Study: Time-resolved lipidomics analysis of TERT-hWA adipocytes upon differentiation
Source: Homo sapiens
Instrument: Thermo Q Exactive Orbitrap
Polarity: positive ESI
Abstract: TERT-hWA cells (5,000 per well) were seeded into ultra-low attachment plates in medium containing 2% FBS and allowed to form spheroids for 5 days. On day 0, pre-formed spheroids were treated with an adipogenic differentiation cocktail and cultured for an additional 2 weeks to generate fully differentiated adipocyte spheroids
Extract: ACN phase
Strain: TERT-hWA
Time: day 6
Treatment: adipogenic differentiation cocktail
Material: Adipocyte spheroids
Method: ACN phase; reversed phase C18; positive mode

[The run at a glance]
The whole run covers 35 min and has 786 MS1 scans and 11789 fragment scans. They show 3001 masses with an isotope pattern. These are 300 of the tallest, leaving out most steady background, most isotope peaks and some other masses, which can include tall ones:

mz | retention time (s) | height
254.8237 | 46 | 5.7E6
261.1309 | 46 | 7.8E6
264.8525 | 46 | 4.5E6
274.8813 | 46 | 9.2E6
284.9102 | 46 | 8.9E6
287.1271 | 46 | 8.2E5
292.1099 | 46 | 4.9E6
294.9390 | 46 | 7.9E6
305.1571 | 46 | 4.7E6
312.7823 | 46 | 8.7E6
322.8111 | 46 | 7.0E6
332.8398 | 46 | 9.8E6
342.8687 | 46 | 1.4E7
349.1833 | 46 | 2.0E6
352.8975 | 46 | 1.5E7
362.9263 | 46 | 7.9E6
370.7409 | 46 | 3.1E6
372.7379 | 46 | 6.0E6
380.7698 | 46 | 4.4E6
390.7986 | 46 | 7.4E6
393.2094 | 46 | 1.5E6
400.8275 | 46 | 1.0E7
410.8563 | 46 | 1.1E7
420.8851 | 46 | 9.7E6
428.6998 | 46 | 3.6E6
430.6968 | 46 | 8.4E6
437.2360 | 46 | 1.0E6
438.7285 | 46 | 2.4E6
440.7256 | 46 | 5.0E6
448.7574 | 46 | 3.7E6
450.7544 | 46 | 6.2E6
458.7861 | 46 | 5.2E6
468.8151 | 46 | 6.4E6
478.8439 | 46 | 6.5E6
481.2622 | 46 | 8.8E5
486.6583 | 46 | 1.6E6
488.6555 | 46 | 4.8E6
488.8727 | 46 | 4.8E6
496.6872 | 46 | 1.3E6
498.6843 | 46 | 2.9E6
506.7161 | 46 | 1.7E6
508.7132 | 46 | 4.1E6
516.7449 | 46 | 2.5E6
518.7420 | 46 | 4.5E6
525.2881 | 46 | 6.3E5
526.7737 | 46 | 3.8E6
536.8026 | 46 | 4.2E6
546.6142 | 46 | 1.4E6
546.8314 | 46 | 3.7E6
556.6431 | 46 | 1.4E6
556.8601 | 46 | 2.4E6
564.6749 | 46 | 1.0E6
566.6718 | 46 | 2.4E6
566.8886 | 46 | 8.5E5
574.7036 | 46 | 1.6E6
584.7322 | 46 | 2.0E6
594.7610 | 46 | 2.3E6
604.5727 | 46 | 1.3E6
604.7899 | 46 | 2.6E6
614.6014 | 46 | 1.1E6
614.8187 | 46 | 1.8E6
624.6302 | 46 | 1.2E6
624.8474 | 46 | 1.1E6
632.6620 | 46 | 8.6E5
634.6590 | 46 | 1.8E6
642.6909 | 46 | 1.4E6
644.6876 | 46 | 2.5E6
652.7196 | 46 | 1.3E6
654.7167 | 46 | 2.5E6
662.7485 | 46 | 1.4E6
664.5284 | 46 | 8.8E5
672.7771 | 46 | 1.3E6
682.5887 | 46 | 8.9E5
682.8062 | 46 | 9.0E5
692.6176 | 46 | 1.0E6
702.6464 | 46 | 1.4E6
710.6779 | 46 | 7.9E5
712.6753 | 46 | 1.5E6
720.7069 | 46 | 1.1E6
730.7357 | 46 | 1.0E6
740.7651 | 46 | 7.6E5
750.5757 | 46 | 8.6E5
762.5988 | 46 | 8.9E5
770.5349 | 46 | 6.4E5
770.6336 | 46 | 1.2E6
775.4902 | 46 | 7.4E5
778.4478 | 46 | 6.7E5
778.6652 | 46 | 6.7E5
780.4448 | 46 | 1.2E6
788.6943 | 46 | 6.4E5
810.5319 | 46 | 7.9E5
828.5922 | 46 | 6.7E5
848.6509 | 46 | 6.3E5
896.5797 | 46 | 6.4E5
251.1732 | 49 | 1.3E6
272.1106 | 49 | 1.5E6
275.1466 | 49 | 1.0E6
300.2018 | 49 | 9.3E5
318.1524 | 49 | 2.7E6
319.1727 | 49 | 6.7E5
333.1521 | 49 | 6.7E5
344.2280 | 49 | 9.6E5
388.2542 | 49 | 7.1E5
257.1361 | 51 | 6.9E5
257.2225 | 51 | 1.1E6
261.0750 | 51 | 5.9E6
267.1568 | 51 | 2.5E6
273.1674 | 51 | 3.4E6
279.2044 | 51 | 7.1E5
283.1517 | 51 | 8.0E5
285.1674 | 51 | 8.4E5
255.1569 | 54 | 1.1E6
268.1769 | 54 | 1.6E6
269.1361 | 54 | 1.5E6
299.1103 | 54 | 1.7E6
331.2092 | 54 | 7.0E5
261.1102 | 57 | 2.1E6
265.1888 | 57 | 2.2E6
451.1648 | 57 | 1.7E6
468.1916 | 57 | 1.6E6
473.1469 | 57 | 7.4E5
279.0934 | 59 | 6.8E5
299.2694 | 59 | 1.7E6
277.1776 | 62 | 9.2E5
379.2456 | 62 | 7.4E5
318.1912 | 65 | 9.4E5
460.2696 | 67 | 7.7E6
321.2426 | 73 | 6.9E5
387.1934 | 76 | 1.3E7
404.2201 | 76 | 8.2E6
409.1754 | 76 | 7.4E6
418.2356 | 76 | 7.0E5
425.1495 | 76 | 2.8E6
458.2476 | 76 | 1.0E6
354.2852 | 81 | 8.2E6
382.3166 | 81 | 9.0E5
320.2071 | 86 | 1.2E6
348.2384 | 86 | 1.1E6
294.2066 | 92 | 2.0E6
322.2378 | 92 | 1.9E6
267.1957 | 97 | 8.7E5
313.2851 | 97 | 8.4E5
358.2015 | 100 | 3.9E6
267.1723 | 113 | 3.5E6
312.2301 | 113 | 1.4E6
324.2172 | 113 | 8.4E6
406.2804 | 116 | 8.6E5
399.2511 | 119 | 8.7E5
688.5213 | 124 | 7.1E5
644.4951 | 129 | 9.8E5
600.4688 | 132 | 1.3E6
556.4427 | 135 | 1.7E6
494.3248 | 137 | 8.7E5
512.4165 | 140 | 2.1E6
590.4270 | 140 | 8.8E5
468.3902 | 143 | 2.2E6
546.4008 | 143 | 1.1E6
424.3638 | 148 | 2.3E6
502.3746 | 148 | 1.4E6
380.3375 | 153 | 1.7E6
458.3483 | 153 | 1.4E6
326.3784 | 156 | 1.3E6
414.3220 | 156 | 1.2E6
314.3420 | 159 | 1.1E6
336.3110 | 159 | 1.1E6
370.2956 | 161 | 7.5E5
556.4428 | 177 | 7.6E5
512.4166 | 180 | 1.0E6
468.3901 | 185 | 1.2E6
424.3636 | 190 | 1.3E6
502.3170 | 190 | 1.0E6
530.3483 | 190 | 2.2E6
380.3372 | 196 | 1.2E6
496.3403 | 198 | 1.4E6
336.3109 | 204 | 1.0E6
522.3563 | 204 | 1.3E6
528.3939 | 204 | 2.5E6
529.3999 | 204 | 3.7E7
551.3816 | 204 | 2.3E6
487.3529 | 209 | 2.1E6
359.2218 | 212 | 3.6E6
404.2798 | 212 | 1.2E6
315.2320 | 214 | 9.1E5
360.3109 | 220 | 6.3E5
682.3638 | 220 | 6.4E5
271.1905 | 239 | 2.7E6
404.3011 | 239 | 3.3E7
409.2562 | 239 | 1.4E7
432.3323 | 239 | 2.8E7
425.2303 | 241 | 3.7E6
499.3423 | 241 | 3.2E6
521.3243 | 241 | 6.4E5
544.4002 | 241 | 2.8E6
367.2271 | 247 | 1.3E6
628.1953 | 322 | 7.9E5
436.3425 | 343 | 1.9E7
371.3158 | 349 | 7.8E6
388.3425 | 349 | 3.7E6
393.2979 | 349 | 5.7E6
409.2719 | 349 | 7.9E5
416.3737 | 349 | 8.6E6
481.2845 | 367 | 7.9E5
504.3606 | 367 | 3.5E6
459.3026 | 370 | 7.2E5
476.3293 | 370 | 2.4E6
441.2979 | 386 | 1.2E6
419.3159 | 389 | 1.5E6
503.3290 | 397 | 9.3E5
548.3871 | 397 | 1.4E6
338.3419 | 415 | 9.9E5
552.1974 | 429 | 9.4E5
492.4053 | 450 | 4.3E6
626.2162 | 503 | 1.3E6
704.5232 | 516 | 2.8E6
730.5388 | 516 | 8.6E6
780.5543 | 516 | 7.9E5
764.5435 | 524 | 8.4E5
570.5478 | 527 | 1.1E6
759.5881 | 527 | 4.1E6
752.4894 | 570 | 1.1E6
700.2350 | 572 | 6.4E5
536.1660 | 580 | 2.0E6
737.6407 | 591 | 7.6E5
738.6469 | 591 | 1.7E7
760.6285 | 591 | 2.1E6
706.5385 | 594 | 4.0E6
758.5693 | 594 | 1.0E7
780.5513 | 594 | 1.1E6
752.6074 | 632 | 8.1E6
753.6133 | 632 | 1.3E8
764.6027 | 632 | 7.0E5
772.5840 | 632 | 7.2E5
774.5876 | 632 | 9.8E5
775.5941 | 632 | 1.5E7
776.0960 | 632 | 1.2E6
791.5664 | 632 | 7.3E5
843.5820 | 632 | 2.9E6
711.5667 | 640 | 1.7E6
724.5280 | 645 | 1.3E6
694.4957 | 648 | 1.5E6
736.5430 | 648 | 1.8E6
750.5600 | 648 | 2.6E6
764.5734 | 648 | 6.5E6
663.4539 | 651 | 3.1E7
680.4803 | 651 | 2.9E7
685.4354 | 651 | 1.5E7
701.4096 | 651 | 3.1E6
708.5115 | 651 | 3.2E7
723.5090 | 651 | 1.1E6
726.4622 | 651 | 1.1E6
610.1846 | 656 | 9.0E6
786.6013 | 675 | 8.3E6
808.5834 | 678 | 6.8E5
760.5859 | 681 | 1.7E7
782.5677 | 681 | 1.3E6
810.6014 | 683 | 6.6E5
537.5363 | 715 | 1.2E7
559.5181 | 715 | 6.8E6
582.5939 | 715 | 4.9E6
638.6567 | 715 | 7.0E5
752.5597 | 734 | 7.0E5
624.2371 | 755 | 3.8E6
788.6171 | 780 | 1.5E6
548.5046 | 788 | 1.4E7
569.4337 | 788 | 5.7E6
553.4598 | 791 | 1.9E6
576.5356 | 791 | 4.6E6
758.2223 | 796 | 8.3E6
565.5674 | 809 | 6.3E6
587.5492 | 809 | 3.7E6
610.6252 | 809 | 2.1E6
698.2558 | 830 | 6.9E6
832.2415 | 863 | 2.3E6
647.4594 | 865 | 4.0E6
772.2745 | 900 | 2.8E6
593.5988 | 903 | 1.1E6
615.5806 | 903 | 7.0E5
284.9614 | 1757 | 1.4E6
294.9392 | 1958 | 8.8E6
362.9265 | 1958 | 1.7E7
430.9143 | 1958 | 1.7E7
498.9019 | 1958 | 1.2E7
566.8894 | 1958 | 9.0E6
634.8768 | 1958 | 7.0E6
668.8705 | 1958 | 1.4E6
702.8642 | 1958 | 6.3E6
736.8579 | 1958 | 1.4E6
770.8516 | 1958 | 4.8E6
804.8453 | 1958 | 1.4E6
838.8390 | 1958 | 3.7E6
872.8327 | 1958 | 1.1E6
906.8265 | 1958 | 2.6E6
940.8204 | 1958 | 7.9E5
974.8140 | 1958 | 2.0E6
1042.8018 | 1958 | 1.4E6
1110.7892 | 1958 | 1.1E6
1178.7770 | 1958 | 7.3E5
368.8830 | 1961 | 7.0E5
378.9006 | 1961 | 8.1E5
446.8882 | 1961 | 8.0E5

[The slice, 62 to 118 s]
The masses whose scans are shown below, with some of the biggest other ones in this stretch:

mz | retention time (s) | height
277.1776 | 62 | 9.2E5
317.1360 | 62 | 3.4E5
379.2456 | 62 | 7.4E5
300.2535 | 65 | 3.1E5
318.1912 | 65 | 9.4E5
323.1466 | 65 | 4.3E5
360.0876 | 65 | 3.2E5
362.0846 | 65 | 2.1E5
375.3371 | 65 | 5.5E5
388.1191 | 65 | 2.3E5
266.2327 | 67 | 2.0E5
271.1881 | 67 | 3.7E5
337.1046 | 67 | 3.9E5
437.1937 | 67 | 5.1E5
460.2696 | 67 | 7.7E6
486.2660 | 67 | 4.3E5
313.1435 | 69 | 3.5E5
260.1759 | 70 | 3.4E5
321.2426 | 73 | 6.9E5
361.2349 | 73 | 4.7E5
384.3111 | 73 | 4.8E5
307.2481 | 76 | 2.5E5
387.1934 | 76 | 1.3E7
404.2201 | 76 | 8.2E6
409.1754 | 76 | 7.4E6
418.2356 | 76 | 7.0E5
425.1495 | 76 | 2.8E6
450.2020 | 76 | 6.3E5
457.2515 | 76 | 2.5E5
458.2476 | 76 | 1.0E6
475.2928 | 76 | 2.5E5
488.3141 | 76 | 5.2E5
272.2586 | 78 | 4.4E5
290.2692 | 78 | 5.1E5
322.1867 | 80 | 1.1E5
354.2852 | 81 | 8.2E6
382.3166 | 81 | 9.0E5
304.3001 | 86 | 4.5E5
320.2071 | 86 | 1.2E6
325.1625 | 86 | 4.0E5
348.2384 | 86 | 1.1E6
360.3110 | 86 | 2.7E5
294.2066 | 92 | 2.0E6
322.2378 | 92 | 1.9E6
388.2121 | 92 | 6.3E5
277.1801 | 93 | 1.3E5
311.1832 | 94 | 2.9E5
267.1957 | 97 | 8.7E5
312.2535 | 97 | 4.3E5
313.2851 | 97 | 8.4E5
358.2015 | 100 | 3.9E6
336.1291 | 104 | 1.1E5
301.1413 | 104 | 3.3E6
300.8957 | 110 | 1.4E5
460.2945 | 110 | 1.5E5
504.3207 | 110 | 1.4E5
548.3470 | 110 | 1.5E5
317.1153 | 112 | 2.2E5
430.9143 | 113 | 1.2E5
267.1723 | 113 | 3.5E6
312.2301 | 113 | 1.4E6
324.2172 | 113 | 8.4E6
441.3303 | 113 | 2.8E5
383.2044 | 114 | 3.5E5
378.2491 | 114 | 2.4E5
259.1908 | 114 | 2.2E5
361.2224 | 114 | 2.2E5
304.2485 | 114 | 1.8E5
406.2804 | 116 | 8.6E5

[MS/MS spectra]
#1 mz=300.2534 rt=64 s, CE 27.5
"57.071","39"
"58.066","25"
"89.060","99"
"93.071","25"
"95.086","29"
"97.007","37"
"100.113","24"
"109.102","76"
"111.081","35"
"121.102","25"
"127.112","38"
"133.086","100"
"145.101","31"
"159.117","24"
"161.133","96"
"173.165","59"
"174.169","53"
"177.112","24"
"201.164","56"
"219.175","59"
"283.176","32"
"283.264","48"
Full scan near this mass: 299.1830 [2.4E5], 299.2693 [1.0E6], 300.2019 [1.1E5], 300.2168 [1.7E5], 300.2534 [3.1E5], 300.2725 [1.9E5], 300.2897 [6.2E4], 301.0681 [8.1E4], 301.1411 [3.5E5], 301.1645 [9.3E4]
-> Tentative composition C17H34NO3+. This spectrum alone may not be enough to confirm it. The spectrum may be mixed.
Assigned peaks:
- 219.175 C15H23O+
- 201.164 C15H21+
- 161.133 C12H17+
- 159.117 C12H15+
- 145.101 C11H13+
- 127.112 C8H15O+
- 121.102 C9H13+
- 111.081 C7H11O+
- 109.102 C8H13+
- 95.086 C7H11+
- 93.071 C7H9+
- 57.071 C4H9+

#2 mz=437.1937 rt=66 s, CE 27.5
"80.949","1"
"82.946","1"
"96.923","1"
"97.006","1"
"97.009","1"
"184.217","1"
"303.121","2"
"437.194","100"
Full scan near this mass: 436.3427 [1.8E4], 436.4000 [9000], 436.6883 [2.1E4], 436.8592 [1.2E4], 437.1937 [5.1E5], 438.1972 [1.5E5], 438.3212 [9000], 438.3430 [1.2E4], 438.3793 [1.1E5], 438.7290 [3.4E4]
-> Tentative composition C24H30NaO6+. A better scan would help confirm this.

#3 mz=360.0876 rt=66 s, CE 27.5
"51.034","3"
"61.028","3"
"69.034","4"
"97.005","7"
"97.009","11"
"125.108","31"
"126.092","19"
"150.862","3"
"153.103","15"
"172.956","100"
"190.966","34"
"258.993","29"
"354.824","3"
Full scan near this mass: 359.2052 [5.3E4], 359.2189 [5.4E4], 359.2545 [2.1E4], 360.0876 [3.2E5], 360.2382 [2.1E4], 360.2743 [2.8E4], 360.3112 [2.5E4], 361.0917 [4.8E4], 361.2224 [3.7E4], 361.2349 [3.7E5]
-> Ranked ion formulas (unconfirmed): C13H20N3O5P2+, score 0.20; C15H20Cl2N3O3+, score 0.19. Low-mass fragments fit 153.103 C8H13N2O+, 126.092 C7H12NO+, 125.108 C7H13N2+.

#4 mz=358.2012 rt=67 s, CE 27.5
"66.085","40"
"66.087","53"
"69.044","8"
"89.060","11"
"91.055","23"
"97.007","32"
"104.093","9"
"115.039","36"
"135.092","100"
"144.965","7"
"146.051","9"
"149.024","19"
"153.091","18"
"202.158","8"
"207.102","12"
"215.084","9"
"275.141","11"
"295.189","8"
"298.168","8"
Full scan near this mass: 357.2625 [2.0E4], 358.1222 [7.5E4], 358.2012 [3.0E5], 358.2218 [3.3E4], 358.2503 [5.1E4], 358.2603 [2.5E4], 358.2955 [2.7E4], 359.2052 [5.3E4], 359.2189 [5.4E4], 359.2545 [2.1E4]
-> Tentative composition C21H28NO4+. A better scan would help confirm this.

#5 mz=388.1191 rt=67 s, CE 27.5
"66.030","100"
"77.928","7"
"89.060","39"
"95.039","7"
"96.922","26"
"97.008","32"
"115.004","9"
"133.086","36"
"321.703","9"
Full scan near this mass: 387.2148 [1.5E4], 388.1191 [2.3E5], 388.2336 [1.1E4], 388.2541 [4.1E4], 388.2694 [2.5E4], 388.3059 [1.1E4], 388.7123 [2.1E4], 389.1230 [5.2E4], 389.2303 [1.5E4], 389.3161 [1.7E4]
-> Low-mass fragments fit 133.086 C6H13O3+, 89.060 C4H9O2+.

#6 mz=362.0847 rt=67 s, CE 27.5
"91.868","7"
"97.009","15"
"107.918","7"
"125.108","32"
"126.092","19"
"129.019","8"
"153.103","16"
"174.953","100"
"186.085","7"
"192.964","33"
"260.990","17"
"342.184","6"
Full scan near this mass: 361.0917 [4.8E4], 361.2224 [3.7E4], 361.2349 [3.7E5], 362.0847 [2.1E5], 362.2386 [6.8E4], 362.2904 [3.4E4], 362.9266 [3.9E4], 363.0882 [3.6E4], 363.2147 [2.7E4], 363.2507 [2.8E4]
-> Low-mass fragments fit 153.103 C8H13N2O+, 129.019 C5H5O4+, 126.092 C7H12NO+, 125.108 C7H13N2+.

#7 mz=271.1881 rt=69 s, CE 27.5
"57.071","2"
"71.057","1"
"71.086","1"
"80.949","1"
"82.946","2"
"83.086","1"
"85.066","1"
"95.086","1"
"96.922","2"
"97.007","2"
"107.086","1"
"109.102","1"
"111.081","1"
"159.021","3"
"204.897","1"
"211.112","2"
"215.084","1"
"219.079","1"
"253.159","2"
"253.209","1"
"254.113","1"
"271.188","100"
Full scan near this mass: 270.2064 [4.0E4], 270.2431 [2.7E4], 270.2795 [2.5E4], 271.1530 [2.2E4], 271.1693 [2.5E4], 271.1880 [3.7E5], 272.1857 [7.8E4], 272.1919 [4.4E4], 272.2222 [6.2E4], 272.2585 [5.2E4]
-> Composition C13H28NaO4+; not identified further. Another ion of the same compound would help confirm this.

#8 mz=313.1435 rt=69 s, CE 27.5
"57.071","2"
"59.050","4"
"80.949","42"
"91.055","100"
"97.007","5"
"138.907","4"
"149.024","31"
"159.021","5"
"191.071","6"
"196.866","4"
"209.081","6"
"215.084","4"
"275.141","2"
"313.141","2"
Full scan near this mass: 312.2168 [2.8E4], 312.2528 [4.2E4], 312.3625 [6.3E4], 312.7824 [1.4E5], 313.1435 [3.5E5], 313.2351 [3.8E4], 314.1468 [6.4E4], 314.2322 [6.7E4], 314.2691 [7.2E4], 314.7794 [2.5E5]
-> [M+H]+ of C19H20O4; probably Benzyl butyl phthalate, CCCCOC(=O)c1ccccc1C(=O)OCc1ccccc1 or a near isomer.
Assigned peaks:
- 313.141 precursor
- 209.081 C11H13O4+
- 191.071 C11H11O3+
- 149.024 C8H5O3+
- 91.055 C7H7+
- 59.050 C3H7O+

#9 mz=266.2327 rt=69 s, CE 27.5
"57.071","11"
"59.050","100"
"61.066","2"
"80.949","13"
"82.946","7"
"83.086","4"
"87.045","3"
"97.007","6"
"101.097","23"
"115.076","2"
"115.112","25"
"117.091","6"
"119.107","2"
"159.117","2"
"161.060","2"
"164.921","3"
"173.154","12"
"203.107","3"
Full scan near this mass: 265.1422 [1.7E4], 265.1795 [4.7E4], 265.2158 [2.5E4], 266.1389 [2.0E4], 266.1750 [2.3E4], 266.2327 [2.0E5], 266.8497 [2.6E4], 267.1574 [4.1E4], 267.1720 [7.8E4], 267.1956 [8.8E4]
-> [M+NH4]+ of C13H28O4; a weak lead is Tri(propylene glycol) butyl ether, CCCCOCC(C)OCC(C)OCC(C)O or something close to it. Class: Organooxygen compounds.
Candidates for C13H28O4 [M+NH4]+, with the chance of each:
- Tri(propylene glycol) butyl ether, CCCCOCC(C)OCC(C)OCC(C)O: 35%
- 3-[3-(3-butoxypropoxy)propoxy]propan-1-ol, CCCCOCCCOCCCOCCCO: 14%
- other: 51%
Assigned peaks:
- 173.154 C10H21O2+
- 117.091 C6H13O2+
- 115.112 C7H15O+
- 101.097 C6H13O+
- 59.050 C3H7O+
- 57.071 C4H9+

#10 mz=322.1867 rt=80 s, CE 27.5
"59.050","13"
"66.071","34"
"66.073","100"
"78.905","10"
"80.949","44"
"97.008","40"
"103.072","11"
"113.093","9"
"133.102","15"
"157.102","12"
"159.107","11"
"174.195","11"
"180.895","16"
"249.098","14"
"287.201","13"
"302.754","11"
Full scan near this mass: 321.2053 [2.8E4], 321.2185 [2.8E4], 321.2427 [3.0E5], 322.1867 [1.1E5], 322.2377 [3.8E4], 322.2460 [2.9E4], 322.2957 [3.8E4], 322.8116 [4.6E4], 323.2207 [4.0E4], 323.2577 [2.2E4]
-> Unassigned.

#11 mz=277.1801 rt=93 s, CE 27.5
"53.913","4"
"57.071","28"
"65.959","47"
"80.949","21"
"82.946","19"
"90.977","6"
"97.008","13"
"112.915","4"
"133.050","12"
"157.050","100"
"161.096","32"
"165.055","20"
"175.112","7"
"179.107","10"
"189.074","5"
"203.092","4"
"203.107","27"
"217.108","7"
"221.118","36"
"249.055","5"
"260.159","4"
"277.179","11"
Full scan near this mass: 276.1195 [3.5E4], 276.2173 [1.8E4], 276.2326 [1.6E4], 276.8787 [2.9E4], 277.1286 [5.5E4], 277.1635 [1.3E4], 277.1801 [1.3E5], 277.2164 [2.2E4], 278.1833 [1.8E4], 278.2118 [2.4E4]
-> Tentative composition C17H25O3+. Much of the strong signal is not assigned to this ion. The spectrum may be mixed.

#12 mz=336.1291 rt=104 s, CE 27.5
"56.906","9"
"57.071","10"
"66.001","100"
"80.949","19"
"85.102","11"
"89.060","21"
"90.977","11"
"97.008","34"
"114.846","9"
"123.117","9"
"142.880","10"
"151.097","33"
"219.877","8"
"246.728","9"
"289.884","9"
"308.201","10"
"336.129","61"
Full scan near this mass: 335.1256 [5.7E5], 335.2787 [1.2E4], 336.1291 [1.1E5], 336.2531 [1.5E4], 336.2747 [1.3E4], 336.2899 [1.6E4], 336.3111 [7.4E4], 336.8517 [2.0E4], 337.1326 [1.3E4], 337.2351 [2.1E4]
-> Low-mass fragments fit 151.097 C6H15O4+, 123.117 C9H15+, 89.060 C4H9O2+, 85.102 C6H13+. The spectrum may be mixed.

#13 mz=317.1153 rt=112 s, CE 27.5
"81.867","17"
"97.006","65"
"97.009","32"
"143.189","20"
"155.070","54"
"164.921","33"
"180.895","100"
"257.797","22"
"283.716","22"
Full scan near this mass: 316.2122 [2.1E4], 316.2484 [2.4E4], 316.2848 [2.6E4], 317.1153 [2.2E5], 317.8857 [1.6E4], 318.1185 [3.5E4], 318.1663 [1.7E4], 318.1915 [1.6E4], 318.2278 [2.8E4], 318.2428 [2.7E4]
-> Composition C16H22KO4+; not identified further. Another ion of the same compound would help confirm this. Much of the strong signal is not assigned to this ion.

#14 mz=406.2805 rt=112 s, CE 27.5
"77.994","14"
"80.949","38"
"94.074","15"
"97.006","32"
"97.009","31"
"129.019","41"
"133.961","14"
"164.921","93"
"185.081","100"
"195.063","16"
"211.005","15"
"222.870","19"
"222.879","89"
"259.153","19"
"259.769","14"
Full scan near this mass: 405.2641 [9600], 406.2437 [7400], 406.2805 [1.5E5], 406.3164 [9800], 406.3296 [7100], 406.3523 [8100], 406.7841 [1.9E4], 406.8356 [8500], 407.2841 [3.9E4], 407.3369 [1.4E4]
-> Tentative composition C20H40NO7+. Much of the strong signal is not assigned to this ion.

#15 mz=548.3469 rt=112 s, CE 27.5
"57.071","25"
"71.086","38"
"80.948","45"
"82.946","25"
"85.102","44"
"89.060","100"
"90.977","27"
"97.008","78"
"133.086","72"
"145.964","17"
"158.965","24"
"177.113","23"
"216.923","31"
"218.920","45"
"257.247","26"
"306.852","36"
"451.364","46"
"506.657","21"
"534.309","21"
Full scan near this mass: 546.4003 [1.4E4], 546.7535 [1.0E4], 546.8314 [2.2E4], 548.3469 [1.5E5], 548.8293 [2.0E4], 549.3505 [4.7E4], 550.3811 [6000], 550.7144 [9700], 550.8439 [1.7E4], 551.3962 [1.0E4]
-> Tentative composition C24H54NO10S+. A better scan would help confirm this.

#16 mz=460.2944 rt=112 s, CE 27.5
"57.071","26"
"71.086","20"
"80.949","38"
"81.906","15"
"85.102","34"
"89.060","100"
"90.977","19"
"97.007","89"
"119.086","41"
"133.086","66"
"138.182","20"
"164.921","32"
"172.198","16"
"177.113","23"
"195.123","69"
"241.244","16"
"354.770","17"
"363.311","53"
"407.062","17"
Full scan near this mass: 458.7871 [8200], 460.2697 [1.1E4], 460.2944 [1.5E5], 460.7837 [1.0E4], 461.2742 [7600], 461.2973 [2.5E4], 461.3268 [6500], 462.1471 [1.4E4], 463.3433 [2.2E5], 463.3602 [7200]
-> Tentative composition C20H46NO8S+.
Candidates for C20H42O8S [M+NH4]+, with the chance of each:
- CCCCCCCCCCCCOCCOCCOCCOCCOS(=O)(=O)O: 44%
- other: 56%
Assigned peaks:
- 363.311 C20H43O5+ (loss of H3NO3S)
- 195.123 C8H19O5+
- 177.113 C8H17O4+
- 133.086 C6H13O3+
- 119.086 C9H11+
- 89.060 C4H9O2+
- 85.102 C6H13+
- 71.086 C5H11+
- 57.071 C4H9+

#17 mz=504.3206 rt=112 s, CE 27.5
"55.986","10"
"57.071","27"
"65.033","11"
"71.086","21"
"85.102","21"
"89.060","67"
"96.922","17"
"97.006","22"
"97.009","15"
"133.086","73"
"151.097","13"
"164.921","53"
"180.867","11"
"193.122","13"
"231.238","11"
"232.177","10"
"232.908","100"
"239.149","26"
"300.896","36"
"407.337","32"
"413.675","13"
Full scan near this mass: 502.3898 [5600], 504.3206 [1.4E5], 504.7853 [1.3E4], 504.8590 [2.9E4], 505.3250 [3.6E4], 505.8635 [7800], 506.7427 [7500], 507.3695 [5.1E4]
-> Tentative composition C22H50NO9S+. Much of the strong signal is not assigned to this ion.

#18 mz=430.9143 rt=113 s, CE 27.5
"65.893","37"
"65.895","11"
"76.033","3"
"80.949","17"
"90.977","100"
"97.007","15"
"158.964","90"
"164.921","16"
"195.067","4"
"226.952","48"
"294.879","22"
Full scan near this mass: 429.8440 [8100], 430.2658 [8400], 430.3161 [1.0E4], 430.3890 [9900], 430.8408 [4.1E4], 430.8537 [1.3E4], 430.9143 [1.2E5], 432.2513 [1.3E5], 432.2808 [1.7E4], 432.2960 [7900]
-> Likely salt cluster ion.

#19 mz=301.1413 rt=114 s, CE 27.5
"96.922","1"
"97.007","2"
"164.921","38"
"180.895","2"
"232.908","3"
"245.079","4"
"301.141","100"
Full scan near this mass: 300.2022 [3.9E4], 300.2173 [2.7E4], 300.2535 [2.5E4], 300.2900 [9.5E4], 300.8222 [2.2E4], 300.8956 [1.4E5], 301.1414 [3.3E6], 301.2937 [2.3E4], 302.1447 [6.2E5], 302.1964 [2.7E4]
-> Composition C16H22NaO4+; not identified further. Another ion of the same compound would help confirm this.

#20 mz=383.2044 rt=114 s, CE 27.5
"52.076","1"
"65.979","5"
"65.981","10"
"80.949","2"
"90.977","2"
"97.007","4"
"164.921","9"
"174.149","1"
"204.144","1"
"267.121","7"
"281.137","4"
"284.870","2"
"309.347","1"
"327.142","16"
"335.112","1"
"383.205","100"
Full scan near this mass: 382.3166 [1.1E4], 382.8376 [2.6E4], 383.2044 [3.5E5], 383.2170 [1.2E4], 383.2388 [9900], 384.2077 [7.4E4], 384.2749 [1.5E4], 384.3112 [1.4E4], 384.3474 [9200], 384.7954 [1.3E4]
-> Composition C18H32NaO7+; not identified further. A better scan would help confirm this.

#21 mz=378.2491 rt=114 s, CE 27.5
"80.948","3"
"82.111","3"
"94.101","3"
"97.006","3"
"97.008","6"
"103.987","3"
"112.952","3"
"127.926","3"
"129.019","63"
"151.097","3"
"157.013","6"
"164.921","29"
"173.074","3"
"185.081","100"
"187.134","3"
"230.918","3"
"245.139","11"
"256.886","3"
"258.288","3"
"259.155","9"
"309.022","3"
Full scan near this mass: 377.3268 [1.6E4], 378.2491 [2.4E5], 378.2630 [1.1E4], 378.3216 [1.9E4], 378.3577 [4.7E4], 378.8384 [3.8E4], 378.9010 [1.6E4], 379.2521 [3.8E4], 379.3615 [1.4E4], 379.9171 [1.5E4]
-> Likely Tributyl citrate, CCCCOC(=O)CC(O)(CC(=O)OCCCC)C(=O)OCCCC (C18H32O7, [M+NH4]+).
Candidates for C18H32O7 [M+NH4]+, with the chance of each:
- Tributyl citrate, CCCCOC(=O)CC(O)(CC(=O)OCCCC)C(=O)OCCCC: 70%
- tris(2-methylpropyl) 2-hydroxypropane-1,2,3-tricarboxylate, CC(C)COC(=O)CC(O)(CC(=O)OCC(C)C)C(=O)OCC(C)C: 5%
- dibutyl 2-(1-butylperoxyethenyl)-2-hydroxybutanedioate, C=C(OOCCCC)C(O)(CC(=O)OCCCC)C(=O)OCCCC: 3%
- other: 22%
Assigned peaks:
- 259.155 C13H23O5+
- 245.139 C12H21O5+
- 185.081 C9H13O4+
- 157.013 C6H5O5+
- 129.019 C5H5O4+

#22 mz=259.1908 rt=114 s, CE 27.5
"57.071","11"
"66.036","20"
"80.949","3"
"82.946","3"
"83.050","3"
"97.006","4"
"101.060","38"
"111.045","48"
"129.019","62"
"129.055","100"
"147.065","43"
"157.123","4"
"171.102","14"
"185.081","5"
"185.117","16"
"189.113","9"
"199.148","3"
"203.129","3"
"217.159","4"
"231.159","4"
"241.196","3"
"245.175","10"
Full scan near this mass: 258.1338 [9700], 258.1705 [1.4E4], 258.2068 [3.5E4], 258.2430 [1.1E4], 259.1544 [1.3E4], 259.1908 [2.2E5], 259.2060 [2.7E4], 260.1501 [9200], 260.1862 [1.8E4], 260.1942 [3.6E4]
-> Likely formula C14H26O4 ([M+H]+, ion C14H27O4+). Class: Fatty Acyls.
Assigned peaks:
- 245.175 C13H25O4+ (loss of CH2)
- 189.113 C9H17O4+ (loss of C5H10)
- 185.117 C10H17O3+ (loss of C4H10O)
- 171.102 C9H15O3+ (loss of C5H12O)
- 157.123 C9H17O2+
- 147.065 C6H11O4+
- 129.055 C6H9O3+
- 111.045 C6H7O2+
- 101.060 C5H9O2+
- 57.071 C4H9+

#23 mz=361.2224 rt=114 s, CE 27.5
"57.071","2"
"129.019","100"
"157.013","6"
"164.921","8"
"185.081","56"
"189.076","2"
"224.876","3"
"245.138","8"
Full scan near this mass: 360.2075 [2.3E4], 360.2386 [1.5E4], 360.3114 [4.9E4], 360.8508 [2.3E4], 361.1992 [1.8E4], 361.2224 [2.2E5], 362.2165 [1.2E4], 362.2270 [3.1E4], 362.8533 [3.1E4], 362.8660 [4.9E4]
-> Likely Tributyl citrate, CCCCOC(=O)CC(O)(CC(=O)OCCCC)C(=O)OCCCC (C18H32O7, [M+H]+).
Candidates for C18H32O7 [M+H]+, with the chance of each:
- Tributyl citrate, CCCCOC(=O)CC(O)(CC(=O)OCCCC)C(=O)OCCCC: 83%
- tris(2-methylpropyl) 2-hydroxypropane-1,2,3-tricarboxylate, CC(C)COC(=O)CC(O)(CC(=O)OCC(C)C)C(=O)OCC(C)C: 5%
- other: 12%
Assigned peaks:
- 245.138 C12H21O5+
- 185.081 C9H13O4+
- 157.013 C6H5O5+
- 129.019 C5H5O4+

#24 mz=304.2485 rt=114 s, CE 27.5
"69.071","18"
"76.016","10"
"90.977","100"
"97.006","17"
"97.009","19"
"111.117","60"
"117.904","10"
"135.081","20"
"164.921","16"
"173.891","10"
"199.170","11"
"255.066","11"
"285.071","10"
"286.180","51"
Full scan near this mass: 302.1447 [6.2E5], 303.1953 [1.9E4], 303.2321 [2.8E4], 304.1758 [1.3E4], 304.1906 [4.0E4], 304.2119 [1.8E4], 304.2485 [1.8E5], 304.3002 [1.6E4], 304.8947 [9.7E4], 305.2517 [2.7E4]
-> Composition C16H34NO4+; not identified further. A better scan would help confirm this.

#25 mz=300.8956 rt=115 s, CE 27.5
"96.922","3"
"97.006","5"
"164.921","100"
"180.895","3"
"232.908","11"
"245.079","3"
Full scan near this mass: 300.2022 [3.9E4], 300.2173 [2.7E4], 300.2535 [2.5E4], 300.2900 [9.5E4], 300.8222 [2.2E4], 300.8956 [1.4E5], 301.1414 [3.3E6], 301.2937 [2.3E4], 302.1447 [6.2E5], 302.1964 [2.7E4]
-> Likely inorganic or metal-containing ion. The spectrum may be mixed.

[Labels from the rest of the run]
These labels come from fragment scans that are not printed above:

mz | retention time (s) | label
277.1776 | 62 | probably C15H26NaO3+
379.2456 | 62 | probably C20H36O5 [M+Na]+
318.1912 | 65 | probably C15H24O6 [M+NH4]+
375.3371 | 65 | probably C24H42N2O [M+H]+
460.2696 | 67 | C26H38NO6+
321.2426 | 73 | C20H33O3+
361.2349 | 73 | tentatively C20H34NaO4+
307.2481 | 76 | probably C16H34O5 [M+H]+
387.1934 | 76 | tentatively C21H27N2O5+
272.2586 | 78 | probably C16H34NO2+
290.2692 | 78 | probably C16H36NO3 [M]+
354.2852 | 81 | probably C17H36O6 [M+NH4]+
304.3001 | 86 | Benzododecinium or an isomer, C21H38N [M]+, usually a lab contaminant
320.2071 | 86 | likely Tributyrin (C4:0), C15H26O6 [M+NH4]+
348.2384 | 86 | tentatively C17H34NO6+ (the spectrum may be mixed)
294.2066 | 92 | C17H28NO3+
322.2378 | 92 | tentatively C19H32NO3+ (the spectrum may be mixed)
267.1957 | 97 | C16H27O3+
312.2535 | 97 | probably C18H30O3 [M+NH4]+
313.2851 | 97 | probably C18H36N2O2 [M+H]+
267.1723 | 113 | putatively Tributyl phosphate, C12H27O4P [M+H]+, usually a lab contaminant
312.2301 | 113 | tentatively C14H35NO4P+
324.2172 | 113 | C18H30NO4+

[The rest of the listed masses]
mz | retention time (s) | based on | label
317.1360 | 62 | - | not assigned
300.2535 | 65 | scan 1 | tentatively C17H34NO3+ (the spectrum may be mixed)
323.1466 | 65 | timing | probably [M+Na]+ of the molecule that gives 318.1912 (C15H24O6)
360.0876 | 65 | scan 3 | not assigned
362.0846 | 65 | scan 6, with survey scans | probably an isotope peak of 360.0876
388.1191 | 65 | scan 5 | not assigned
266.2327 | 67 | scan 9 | tentatively Tri(propylene glycol) butyl ether or an isomer, C13H28O4 [M+NH4]+, usually a lab contaminant
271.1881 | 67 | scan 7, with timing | probably [M+Na]+ of the molecule that gives 266.2327 (tentatively Tri(propylene glycol) butyl ether or an isomer), usually a lab contaminant
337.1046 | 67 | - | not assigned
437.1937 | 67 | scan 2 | tentatively C24H30NaO6+
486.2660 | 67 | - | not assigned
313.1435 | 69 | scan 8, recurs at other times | likely Benzyl butyl phthalate or an isomer, C19H20O4 [M+H]+, usually a lab contaminant (perhaps background, or a peak's tail)
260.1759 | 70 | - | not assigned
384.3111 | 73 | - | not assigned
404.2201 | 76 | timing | probably [M+NH4]+ of the molecule that gives 387.1934 (tentatively C21H26N2O5)
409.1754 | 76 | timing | probably [M+Na]+ of the molecule that gives 387.1934 (tentatively C21H26N2O5)
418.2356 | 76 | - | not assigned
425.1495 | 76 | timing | probably [M+K]+ of the molecule that gives 387.1934 (tentatively C21H26N2O5)
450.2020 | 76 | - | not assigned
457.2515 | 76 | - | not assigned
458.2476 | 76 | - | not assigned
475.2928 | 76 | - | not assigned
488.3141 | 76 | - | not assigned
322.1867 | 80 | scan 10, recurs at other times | not assigned (perhaps background, or a peak's tail)
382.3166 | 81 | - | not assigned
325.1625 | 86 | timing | probably [M+Na]+ of the molecule that gives 320.2071 (likely Tributyrin (C4:0))
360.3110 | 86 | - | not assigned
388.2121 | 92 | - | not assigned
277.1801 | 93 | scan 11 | tentatively C17H25O3+ (the spectrum may be mixed)
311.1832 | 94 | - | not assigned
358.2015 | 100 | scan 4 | tentatively C21H28NO4+
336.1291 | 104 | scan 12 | not assigned
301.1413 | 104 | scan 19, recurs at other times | probably C16H22NaO4+ (perhaps background, or a peak's tail)
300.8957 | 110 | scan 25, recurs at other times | probably an inorganic or metal-containing ion (perhaps background, or a peak's tail)
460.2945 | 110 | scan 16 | tentatively C20H46NO8S+
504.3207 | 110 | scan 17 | tentatively C22H50NO9S+ (the spectrum may be mixed)
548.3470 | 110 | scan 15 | tentatively C24H54NO10S+
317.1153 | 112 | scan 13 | probably C16H22KO4+ (the spectrum may be mixed)
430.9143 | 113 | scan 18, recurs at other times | probably a salt cluster ion (perhaps background, or a peak's tail)
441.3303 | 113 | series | likely an ethoxylated polymer, in a series with steps of C2H4O
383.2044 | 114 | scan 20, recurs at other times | probably C18H32NaO7+ (perhaps background, or a peak's tail)
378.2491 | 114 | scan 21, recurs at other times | likely Tributyl citrate, C18H32O7 [M+NH4]+, usually a lab contaminant (perhaps background, or a peak's tail)
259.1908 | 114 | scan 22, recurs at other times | probably C14H26O4 [M+H]+ (perhaps background, or a peak's tail)
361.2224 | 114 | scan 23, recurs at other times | likely Tributyl citrate, C18H32O7 [M+H]+, usually a lab contaminant (perhaps background, or a peak's tail)
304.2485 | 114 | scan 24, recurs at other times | probably C16H34NO4+ (perhaps background, or a peak's tail)
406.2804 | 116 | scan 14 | tentatively C20H40NO7+ (the spectrum may be mixed)

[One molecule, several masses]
- At 65 s, 2 masses probably come from one molecule, C15H24O6: 318.1912 [M+NH4]+ and 323.1466 [M+Na]+.
- At 67 s, 2 masses probably come from one molecule, tentatively Tri(propylene glycol) butyl ether or an isomer (C13H28O4), usually a lab contaminant: 266.2327 [M+NH4]+ and 271.1881 [M+Na]+.
- At 76 s, 4 masses probably come from one molecule, C21H26N2O5: 387.1934 [M+H]+, 409.1754 [M+Na]+, 404.2201 [M+NH4]+ and 425.1495 [M+K]+.
- At 86 s, 2 masses probably come from one molecule, likely Tributyrin (C4:0) (C15H26O6): 320.2071 [M+NH4]+ and 325.1625 [M+Na]+.